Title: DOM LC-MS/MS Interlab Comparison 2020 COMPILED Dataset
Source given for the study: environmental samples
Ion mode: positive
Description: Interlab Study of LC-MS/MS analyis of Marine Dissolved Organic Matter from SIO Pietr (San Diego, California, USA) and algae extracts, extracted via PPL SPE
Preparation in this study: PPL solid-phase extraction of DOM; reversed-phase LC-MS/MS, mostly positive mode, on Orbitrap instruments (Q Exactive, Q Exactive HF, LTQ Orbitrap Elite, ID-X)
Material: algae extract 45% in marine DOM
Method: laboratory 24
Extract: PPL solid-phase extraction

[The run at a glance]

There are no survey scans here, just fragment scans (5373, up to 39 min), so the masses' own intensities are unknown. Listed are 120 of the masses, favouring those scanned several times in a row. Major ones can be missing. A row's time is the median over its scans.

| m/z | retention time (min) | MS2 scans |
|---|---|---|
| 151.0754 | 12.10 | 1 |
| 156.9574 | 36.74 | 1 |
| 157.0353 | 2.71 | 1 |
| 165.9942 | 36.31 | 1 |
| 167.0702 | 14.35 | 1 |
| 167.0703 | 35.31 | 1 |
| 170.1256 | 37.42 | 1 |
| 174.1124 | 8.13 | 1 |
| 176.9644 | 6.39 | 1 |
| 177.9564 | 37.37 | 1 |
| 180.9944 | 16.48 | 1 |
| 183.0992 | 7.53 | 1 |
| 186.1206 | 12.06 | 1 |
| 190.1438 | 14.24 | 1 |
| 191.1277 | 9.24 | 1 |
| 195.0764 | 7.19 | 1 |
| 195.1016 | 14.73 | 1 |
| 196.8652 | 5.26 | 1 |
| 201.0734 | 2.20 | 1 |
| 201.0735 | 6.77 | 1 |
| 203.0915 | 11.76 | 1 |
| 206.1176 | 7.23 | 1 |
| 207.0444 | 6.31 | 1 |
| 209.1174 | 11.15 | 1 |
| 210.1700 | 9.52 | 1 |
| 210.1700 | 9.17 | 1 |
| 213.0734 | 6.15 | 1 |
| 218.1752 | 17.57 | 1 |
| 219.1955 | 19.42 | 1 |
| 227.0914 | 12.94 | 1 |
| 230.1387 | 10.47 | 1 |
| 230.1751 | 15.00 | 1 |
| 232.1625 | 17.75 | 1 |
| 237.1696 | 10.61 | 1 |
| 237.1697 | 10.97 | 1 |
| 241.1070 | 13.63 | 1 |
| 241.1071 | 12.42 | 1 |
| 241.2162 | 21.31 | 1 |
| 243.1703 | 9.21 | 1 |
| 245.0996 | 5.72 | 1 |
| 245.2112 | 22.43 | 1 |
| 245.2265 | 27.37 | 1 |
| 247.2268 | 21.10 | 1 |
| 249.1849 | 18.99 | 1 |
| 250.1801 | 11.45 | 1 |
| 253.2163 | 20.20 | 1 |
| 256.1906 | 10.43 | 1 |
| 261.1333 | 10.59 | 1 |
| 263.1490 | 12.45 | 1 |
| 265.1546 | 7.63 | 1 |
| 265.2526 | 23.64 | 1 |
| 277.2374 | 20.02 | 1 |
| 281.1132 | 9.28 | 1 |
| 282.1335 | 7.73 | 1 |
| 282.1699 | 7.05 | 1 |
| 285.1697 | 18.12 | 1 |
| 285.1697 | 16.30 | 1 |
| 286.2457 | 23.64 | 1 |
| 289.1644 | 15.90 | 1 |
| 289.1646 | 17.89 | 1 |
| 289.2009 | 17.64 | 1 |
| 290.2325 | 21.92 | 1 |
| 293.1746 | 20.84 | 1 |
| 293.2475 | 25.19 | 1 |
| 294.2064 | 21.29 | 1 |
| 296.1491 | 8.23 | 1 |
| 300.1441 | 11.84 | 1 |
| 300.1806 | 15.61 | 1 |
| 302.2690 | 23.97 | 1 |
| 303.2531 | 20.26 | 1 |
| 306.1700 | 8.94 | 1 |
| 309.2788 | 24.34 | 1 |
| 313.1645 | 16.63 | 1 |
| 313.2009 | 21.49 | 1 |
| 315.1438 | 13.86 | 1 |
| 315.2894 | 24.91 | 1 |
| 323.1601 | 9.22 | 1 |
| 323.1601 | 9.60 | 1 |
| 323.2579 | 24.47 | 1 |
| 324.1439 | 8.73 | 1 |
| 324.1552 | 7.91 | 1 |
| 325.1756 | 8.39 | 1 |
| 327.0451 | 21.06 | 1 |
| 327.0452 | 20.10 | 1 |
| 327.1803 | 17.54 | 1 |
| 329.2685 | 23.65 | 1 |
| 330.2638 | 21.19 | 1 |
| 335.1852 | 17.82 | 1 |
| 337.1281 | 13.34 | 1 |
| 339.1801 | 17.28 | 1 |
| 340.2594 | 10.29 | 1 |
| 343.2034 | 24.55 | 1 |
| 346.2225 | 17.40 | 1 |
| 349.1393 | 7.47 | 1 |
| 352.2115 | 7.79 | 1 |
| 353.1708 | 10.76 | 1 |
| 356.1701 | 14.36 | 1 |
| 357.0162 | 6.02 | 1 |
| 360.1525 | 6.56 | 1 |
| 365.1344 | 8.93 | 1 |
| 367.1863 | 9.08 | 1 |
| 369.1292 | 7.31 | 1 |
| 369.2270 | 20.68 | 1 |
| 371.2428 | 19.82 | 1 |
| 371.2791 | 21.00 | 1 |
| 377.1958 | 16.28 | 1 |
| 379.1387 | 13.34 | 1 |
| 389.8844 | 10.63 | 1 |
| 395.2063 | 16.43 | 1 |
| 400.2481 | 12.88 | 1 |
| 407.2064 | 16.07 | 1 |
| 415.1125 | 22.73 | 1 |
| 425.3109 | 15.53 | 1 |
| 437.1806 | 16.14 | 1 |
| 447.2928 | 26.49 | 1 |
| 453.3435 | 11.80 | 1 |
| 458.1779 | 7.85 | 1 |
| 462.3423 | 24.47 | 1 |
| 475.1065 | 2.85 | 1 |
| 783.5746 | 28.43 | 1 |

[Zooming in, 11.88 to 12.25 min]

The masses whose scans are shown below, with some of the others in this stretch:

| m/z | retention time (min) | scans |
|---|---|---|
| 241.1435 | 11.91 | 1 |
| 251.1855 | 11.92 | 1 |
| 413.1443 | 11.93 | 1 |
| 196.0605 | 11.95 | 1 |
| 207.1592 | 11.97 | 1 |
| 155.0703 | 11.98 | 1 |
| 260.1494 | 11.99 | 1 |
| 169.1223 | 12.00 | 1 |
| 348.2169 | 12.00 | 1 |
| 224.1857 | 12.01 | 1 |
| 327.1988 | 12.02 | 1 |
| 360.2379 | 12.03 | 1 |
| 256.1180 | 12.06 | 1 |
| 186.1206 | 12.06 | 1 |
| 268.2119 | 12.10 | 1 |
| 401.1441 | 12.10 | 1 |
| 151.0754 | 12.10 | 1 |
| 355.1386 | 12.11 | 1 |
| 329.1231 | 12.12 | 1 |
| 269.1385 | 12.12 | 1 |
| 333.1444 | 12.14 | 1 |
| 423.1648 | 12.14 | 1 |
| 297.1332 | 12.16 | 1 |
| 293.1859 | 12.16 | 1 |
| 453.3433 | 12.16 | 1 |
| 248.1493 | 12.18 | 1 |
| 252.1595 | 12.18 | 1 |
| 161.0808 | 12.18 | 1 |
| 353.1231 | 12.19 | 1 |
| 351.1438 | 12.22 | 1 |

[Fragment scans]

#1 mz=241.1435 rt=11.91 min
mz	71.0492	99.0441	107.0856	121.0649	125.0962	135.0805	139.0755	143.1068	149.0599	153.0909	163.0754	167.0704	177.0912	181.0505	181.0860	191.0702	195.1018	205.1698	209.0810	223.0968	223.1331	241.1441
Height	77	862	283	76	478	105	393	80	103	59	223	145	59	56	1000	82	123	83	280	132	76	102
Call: Likely formula C13H20O4 ([M+H]+, ion C13H21O4+). Confidence 0.83.
Annotated peaks:
m/z 241.1441 C13H21O4+ (precursor)
m/z 223.1331 C13H19O3+
m/z 195.1018 C11H15O3+
m/z 181.0860 C10H13O3+
m/z 177.0912 C11H13O2+
m/z 167.0704 C9H11O3+
m/z 163.0754 C10H11O2+
m/z 153.0909 C9H13O2+
m/z 143.1068 C8H15O2+
m/z 139.0755 C8H11O2+
m/z 135.0805 C9H11O+
m/z 125.0962 C8H13O+
m/z 121.0649 C8H9O+
m/z 107.0856 C8H11+
m/z 99.0441 C5H7O2+
m/z 71.0492 C4H7O+

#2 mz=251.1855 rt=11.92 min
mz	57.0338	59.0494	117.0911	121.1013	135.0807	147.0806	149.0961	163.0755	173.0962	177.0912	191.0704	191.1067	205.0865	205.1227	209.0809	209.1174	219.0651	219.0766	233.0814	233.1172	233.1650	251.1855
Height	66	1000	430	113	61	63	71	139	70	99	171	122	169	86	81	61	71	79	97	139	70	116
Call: Tentatively Tetrapropylene glycol, CC(O)COC(C)COC(C)COC(C)CO (C12H26O5, [M+H]+). Confidence 0.69. Class: Organooxygen compounds.
Ranked candidates for C12H26O5 [M+H]+:
0.69 Tetrapropylene glycol, CC(O)COC(C)COC(C)COC(C)CO
0.31 other
Annotated peaks:
m/z 251.1855 C12H27O5+ (precursor)
m/z 149.0961 C10H13O+
m/z 135.0807 C9H11O+
m/z 121.1013 C9H13+
m/z 117.0911 C6H13O2+
m/z 59.0494 C3H7O+
m/z 57.0338 C3H5O+

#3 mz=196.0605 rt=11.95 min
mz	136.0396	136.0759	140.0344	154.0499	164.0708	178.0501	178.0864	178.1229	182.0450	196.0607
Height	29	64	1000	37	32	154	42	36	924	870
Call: Likely formula C9H9NO4 ([M+H]+, ion C9H10NO4+). Confidence 0.97. Class: Pyridines and derivatives.
Ranked candidates for C9H9NO4 [M+H]+:
0.37 COC(=O)c1cccc(C(=O)OC)n1
0.63 other
Annotated peaks:
m/z 196.0607 C9H10NO4+ (precursor)
m/z 182.0450 C8H8NO4+
m/z 178.0501 C9H8NO3+
m/z 140.0344 C6H6NO3+

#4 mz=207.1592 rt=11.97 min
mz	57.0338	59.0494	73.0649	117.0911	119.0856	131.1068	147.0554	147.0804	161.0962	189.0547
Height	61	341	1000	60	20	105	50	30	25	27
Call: Likely formula C10H22O4 ([M+H]+, ion C10H23O4+). Confidence 0.97. Class: Organooxygen compounds.
Ranked candidates for C10H22O4 [M+H]+:
0.44 COCC(C)OCC(C)OCC(C)O
0.04 2-[2-(2-methoxypropoxy)propoxy]propan-1-ol, COC(C)COC(C)COC(C)CO
0.52 other
Annotated peaks:
m/z 131.1068 C7H15O2+
m/z 117.0911 C6H13O2+
m/z 73.0649 C4H9O+
m/z 59.0494 C3H7O+
m/z 57.0338 C3H5O+

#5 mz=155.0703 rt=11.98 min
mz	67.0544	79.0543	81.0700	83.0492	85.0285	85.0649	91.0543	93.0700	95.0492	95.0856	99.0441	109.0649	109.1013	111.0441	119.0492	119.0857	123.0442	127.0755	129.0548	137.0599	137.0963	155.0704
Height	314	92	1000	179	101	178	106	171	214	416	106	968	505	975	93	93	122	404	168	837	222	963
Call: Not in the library, but it fragments like 2-(hydroxymethyl)benzoic acid (O=C(O)c1ccccc1CO) offset by +2.0157 = +H2. So [M+H]+ of C8H10O3. Most simply two more hydrogens (a reduced form), position undetermined. The scaffold is a hypothesis.
Annotated peaks:
m/z 155.0704 C8H11O3+ (precursor)
m/z 137.0599 C8H9O2+
m/z 127.0755 C7H11O2+
m/z 123.0442 C7H7O2+
m/z 111.0441 C6H7O2+
m/z 109.0649 C7H9O+
m/z 99.0441 C5H7O2+
m/z 95.0492 C6H7O+
m/z 93.0700 C7H9+
m/z 91.0543 C7H7+
m/z 85.0649 C5H9O+
m/z 85.0285 C4H5O2+
m/z 83.0492 C5H7O+
m/z 81.0700 C6H9+
m/z 79.0543 C6H7+
m/z 67.0544 C5H7+

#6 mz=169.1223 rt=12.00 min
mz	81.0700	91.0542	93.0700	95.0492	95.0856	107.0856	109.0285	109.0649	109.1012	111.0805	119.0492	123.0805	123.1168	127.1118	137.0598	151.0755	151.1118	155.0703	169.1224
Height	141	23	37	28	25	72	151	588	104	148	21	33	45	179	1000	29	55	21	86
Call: Composition C10H17O2+; not identified further. This ion alone may not settle the call. Confidence 0.98.
Annotated peaks:
m/z 169.1224 C10H17O2+ (precursor)
m/z 151.1118 C10H15O+
m/z 127.1118 C8H15O+
m/z 123.1168 C9H15+
m/z 111.0805 C7H11O+
m/z 109.1012 C8H13+
m/z 109.0649 C7H9O+
m/z 107.0856 C8H11+
m/z 81.0700 C6H9+

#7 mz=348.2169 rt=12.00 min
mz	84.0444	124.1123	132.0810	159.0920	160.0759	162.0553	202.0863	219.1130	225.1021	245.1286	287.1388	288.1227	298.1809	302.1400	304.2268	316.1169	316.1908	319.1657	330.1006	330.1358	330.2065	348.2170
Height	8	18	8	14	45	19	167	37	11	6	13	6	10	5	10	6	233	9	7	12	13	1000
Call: Likely formula C20H29NO4 ([M+H]+, ion C20H30NO4+). Confidence 0.73.
Annotated peaks:
m/z 348.2170 C20H30NO4+ (precursor)
m/z 330.2065 C20H28NO3+
m/z 316.1908 C19H26NO3+
m/z 304.2268 C19H30NO2+
m/z 298.1809 C19H24NO2+
m/z 202.0863 C12H12NO2+
m/z 162.0553 C9H8NO2+
m/z 160.0759 C10H10NO+
m/z 124.1123 C8H14N+

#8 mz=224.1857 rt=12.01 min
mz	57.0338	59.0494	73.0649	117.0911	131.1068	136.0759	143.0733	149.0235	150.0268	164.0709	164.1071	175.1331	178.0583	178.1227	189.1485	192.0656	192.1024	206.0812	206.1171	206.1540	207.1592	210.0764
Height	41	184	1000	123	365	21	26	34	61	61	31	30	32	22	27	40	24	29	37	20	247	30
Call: Elutes with scan 4, and together they fit one molecule, C10H22O4, as [M+H]+ there and [M+NH4]+ here. The ion is then C10H26NO4+.
Annotated peaks:
m/z 207.1592 C10H23O4+
m/z 131.1068 C7H15O2+
m/z 117.0911 C6H13O2+
m/z 73.0649 C4H9O+
m/z 59.0494 C3H7O+
m/z 57.0338 C3H5O+

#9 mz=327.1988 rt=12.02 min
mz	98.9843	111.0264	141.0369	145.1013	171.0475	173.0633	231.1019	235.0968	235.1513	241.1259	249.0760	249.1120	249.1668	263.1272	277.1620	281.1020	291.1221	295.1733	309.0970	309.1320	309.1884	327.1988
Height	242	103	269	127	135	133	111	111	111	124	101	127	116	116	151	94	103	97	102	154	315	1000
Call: Losses from the precursor: H2O to 309.1884, CH4O to 295.1733. Formula: undetermined. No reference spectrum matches.

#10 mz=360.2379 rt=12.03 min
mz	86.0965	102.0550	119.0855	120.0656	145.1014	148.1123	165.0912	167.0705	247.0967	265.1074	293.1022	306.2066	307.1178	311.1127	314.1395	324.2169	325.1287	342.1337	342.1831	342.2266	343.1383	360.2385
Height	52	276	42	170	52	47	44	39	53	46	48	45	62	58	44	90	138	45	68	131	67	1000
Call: Losses from the precursor: H2O to 342.2266, 2 H2O to 324.2169, 3 H2O to 306.2066. By mass alone: 148.1123 C10H14N+, 145.1014 C11H13+, 120.0656 C4H10NO3+, 119.0855 C9H11+, 102.0550 C4H8NO2+, 86.0965 C5H12N+. Formula: undetermined. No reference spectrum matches.

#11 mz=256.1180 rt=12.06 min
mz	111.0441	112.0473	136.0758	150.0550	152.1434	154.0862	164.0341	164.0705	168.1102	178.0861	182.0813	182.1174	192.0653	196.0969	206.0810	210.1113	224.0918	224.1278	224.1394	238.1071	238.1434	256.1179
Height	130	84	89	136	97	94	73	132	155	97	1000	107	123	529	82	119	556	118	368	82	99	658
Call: Composition C12H18NO5+; not identified further. Confidence 1.00.
Annotated peaks:
m/z 256.1179 C12H18NO5+ (precursor)
m/z 238.1071 C12H16NO4+
m/z 224.0918 C11H14NO4+
m/z 206.0810 C11H12NO3+
m/z 196.0969 C10H14NO3+
m/z 192.0653 C10H10NO3+
m/z 182.1174 C10H16NO2+
m/z 182.0813 C9H12NO3+
m/z 178.0861 C10H12NO2+
m/z 164.0705 C9H10NO2+
m/z 154.0862 C8H12NO2+
m/z 150.0550 C8H8NO2+
m/z 136.0758 C8H10NO+
m/z 111.0441 C6H7O2+

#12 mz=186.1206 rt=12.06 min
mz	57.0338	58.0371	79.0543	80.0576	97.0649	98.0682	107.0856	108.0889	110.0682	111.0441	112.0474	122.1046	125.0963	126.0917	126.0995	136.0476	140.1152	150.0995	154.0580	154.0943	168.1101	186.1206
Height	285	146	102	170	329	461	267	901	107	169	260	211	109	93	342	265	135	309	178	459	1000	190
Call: Composition C10H17O3+; not identified further. What was isolated is the M+1 isotope of that ion.

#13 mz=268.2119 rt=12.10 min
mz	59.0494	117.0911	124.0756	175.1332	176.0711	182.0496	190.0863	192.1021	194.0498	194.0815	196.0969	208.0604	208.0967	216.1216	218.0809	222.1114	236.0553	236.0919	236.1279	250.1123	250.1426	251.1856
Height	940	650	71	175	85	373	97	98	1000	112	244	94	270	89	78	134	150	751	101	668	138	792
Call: Likely formula C12H26O5 ([M+NH4]+, ion C12H30NO5+).

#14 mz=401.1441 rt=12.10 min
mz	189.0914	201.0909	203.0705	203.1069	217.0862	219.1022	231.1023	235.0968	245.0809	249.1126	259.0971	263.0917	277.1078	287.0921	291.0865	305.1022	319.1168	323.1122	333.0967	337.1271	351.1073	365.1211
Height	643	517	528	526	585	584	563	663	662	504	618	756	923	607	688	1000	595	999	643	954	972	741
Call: Likely formula C18H24O10 ([M+H]+, ion C18H25O10+). Confidence 0.87.
Annotated peaks:
m/z 351.1073 C17H19O8+
m/z 333.0967 C17H17O7+
m/z 323.1122 C16H19O7+
m/z 305.1022 C16H17O6+
m/z 291.0865 C15H15O6+
m/z 287.0921 C16H15O5+
m/z 277.1078 C15H17O5+
m/z 263.0917 C14H15O5+
m/z 259.0971 C15H15O4+
m/z 249.1126 C14H17O4+
m/z 235.0968 C13H15O4+
m/z 231.1023 C14H15O3+
m/z 219.1022 C13H15O3+
m/z 217.0862 C13H13O3+
m/z 203.1069 C13H15O2+
m/z 203.0705 C12H11O3+
m/z 201.0909 C13H13O2+
m/z 189.0914 C12H13O2+

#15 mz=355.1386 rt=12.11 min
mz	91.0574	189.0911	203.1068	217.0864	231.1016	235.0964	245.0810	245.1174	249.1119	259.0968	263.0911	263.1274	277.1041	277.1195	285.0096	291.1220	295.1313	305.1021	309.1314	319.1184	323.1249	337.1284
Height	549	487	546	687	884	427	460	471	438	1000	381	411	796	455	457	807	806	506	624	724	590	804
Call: Likely formula C17H22O8 ([M+H]+, ion C17H23O8+). Confidence 0.95.
Annotated peaks:
m/z 337.1284 C17H21O7+
m/z 319.1184 C17H19O6+
m/z 305.1021 C16H17O6+
m/z 291.1220 C16H19O5+
m/z 263.1274 C15H19O4+
m/z 263.0911 C14H15O5+
m/z 259.0968 C15H15O4+
m/z 249.1119 C14H17O4+
m/z 245.1174 C15H17O3+
m/z 245.0810 C14H13O4+
m/z 235.0964 C13H15O4+
m/z 231.1016 C14H15O3+
m/z 217.0864 C13H13O3+
m/z 203.1068 C13H15O2+
m/z 189.0911 C12H13O2+

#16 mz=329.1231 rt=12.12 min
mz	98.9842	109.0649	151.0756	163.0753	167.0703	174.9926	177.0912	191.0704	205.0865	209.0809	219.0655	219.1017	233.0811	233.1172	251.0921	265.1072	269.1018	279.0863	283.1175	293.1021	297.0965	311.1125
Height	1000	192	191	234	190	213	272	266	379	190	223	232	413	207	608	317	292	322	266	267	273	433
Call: Likely formula C15H20O8 ([M+H]+, ion C15H21O8+). Confidence 0.93.
Annotated peaks:
m/z 311.1125 C15H19O7+
m/z 297.0965 C14H17O7+
m/z 293.1021 C15H17O6+
m/z 283.1175 C14H19O6+
m/z 279.0863 C14H15O6+
m/z 269.1018 C13H17O6+
m/z 265.1072 C14H17O5+
m/z 251.0921 C13H15O5+
m/z 233.1172 C14H17O3+
m/z 233.0811 C13H13O4+
m/z 219.1017 C13H15O3+
m/z 219.0655 C12H11O4+
m/z 209.0809 C11H13O4+
m/z 205.0865 C12H13O3+
m/z 191.0704 C11H11O3+
m/z 177.0912 C11H13O2+
m/z 167.0703 C9H11O3+
m/z 163.0753 C10H11O2+
m/z 151.0756 C9H11O2+
m/z 109.0649 C7H9O+

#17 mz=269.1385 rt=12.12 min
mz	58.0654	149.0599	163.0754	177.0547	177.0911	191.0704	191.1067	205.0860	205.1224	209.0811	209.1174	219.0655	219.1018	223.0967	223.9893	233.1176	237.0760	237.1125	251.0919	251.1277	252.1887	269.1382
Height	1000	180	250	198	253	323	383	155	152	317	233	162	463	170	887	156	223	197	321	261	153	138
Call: Ion formula probably C14H21O5+. This spectrum alone may not be enough to confirm it. Confidence 0.57.
Annotated peaks:
m/z 269.1382 C14H21O5+ (precursor)
m/z 251.1277 C14H19O4+
m/z 237.1125 C13H17O4+
m/z 233.1176 C14H17O3+
m/z 223.0967 C12H15O4+
m/z 219.1018 C13H15O3+
m/z 209.1174 C12H17O3+
m/z 209.0811 C11H13O4+
m/z 205.1224 C13H17O2+
m/z 205.0860 C12H13O3+
m/z 191.1067 C12H15O2+
m/z 191.0704 C11H11O3+
m/z 177.0911 C11H13O2+
m/z 163.0754 C10H11O2+
m/z 149.0599 C9H9O2+

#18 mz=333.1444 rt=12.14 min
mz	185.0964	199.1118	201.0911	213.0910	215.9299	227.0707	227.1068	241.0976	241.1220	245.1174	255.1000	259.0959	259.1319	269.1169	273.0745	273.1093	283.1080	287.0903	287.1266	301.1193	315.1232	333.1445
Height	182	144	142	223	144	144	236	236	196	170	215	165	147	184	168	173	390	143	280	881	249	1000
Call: Ion formula probably C17H21N2O5+. This spectrum alone may not be enough to confirm it. Confidence 0.63.
Annotated peaks:
m/z 333.1445 C17H21N2O5+ (precursor)
m/z 301.1193 C16H17N2O4+
m/z 283.1080 C16H15N2O3+
m/z 259.0959 C15H15O4+
m/z 245.1174 C15H17O3+
m/z 241.1220 C16H17O2+
m/z 241.0976 C14H13N2O2+
m/z 227.1068 C15H15O2+
m/z 227.0707 C14H11O3+
m/z 213.0910 C14H13O2+
m/z 201.0911 C13H13O2+
m/z 199.1118 C14H15O+
m/z 185.0964 C13H13O+

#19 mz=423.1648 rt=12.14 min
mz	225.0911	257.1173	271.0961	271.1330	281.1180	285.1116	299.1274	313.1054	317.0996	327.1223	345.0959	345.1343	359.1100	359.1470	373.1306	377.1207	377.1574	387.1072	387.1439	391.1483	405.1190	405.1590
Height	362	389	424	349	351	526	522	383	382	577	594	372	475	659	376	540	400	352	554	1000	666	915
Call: Likely formula C21H26O9 ([M+H]+, ion C21H27O9+).

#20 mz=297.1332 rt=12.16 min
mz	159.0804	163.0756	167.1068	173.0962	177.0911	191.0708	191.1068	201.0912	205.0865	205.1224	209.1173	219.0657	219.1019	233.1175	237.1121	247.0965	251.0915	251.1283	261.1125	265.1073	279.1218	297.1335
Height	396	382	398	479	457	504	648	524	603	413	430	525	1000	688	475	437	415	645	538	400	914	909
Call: Likely formula C15H20O6 ([M+H]+, ion C15H21O6+). Confidence 0.93.
Annotated peaks:
m/z 297.1335 C15H21O6+ (precursor)
m/z 265.1073 C14H17O5+
m/z 261.1125 C15H17O4+
m/z 251.1283 C14H19O4+
m/z 251.0915 C13H15O5+
m/z 247.0965 C14H15O4+
m/z 237.1121 C13H17O4+
m/z 233.1175 C14H17O3+
m/z 219.1019 C13H15O3+
m/z 219.0657 C12H11O4+
m/z 209.1173 C12H17O3+
m/z 205.1224 C13H17O2+
m/z 205.0865 C12H13O3+
m/z 201.0912 C13H13O2+
m/z 191.1068 C12H15O2+
m/z 191.0708 C11H11O3+
m/z 177.0911 C11H13O2+
m/z 173.0962 C12H13O+
m/z 167.1068 C10H15O2+
m/z 163.0756 C10H11O2+
m/z 159.0804 C11H11O+

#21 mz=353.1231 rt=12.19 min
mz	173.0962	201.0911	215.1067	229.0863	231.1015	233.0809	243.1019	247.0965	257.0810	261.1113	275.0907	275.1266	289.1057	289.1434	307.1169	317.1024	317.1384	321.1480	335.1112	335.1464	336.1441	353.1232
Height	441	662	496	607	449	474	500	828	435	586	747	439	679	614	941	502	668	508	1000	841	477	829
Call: Composition C17H21O8+; not identified further. Confidence 0.91.
Annotated peaks:
m/z 353.1232 C17H21O8+ (precursor)
m/z 317.1024 C17H17O6+
m/z 307.1169 C16H19O6+
m/z 275.0907 C15H15O5+
m/z 257.0810 C15H13O4+
m/z 247.0965 C14H15O4+
m/z 243.1019 C15H15O3+
m/z 233.0809 C13H13O4+
m/z 231.1015 C14H15O3+
m/z 229.0863 C14H13O3+
m/z 215.1067 C14H15O2+
m/z 201.0911 C13H13O2+
m/z 173.0962 C12H13O+

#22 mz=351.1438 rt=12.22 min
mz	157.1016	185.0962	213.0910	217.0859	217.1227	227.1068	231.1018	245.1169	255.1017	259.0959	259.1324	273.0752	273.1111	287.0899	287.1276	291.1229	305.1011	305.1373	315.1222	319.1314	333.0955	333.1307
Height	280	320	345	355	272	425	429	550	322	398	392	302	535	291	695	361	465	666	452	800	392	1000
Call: Likely formula C18H22O7 ([M+H]+, ion C18H23O7+). Confidence 0.96.
Annotated peaks:
m/z 315.1222 C18H19O5+
m/z 291.1229 C16H19O5+
m/z 287.1276 C17H19O4+
m/z 273.0752 C15H13O5+
m/z 259.1324 C16H19O3+
m/z 259.0959 C15H15O4+
m/z 255.1017 C16H15O3+
m/z 245.1169 C15H17O3+
m/z 231.1018 C14H15O3+
m/z 227.1068 C15H15O2+
m/z 217.1227 C14H17O2+
m/z 217.0859 C13H13O3+
m/z 213.0910 C14H13O2+
m/z 185.0962 C13H13O+
m/z 157.1016 C12H13+

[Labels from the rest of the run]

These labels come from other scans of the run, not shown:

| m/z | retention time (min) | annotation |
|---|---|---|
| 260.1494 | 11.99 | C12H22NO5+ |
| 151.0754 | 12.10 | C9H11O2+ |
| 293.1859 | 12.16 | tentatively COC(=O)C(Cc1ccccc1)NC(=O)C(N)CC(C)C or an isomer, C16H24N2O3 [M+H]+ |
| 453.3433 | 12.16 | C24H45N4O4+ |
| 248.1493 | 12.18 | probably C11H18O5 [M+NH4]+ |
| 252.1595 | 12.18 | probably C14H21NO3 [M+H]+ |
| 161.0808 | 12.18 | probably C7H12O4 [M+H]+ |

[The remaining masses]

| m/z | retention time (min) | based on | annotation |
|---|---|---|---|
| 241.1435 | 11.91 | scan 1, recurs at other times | probably C13H20O4 [M+H]+ (perhaps background, or a peak's tail) |
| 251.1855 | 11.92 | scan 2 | tentatively Tetrapropylene glycol, C12H26O5 [M+H]+, usually a lab contaminant |
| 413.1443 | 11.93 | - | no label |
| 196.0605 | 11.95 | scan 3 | probably C9H9NO4 [M+H]+ |
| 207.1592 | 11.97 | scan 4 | probably C10H22O4 [M+H]+ |
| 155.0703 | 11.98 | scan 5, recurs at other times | probably C8H10O3 [M+H]+ (perhaps background, or a peak's tail) |
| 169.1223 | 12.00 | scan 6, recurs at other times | probably C10H17O2+ (perhaps background, or a peak's tail) |
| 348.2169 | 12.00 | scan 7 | probably C20H29NO4 [M+H]+ |
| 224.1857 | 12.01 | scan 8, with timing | probably [M+NH4]+ of the molecule that gives 207.1592 (C10H22O4) |
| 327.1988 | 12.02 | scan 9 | no label |
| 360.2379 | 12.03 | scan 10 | no label |
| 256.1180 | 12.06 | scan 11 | C12H18NO5+ |
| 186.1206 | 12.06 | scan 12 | perhaps an isotope peak of C10H17O3+ |
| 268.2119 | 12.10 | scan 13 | probably C12H26O5 [M+NH4]+ |
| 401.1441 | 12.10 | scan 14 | probably C18H24O10 [M+H]+ |
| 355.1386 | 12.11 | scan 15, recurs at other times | probably C17H22O8 [M+H]+ (perhaps background, or a peak's tail) |
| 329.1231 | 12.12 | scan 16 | probably C15H20O8 [M+H]+ |
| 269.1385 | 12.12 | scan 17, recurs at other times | tentatively C14H21O5+ (perhaps background, or a peak's tail) |
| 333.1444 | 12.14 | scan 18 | tentatively C17H21N2O5+ |
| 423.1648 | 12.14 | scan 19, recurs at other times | probably C21H26O9 [M+H]+ (perhaps background, or a peak's tail) |
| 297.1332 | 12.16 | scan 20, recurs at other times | probably C15H20O6 [M+H]+ (perhaps background, or a peak's tail) |
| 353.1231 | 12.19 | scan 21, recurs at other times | C17H21O8+ (perhaps background, or a peak's tail) |
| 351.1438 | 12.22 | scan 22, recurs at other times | probably C18H22O7 [M+H]+ (perhaps background, or a peak's tail) |

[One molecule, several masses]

- At 11.97 min, 2 masses probably come from one molecule, C10H22O4: 207.1592 [M+H]+ and 224.1857 [M+NH4]+.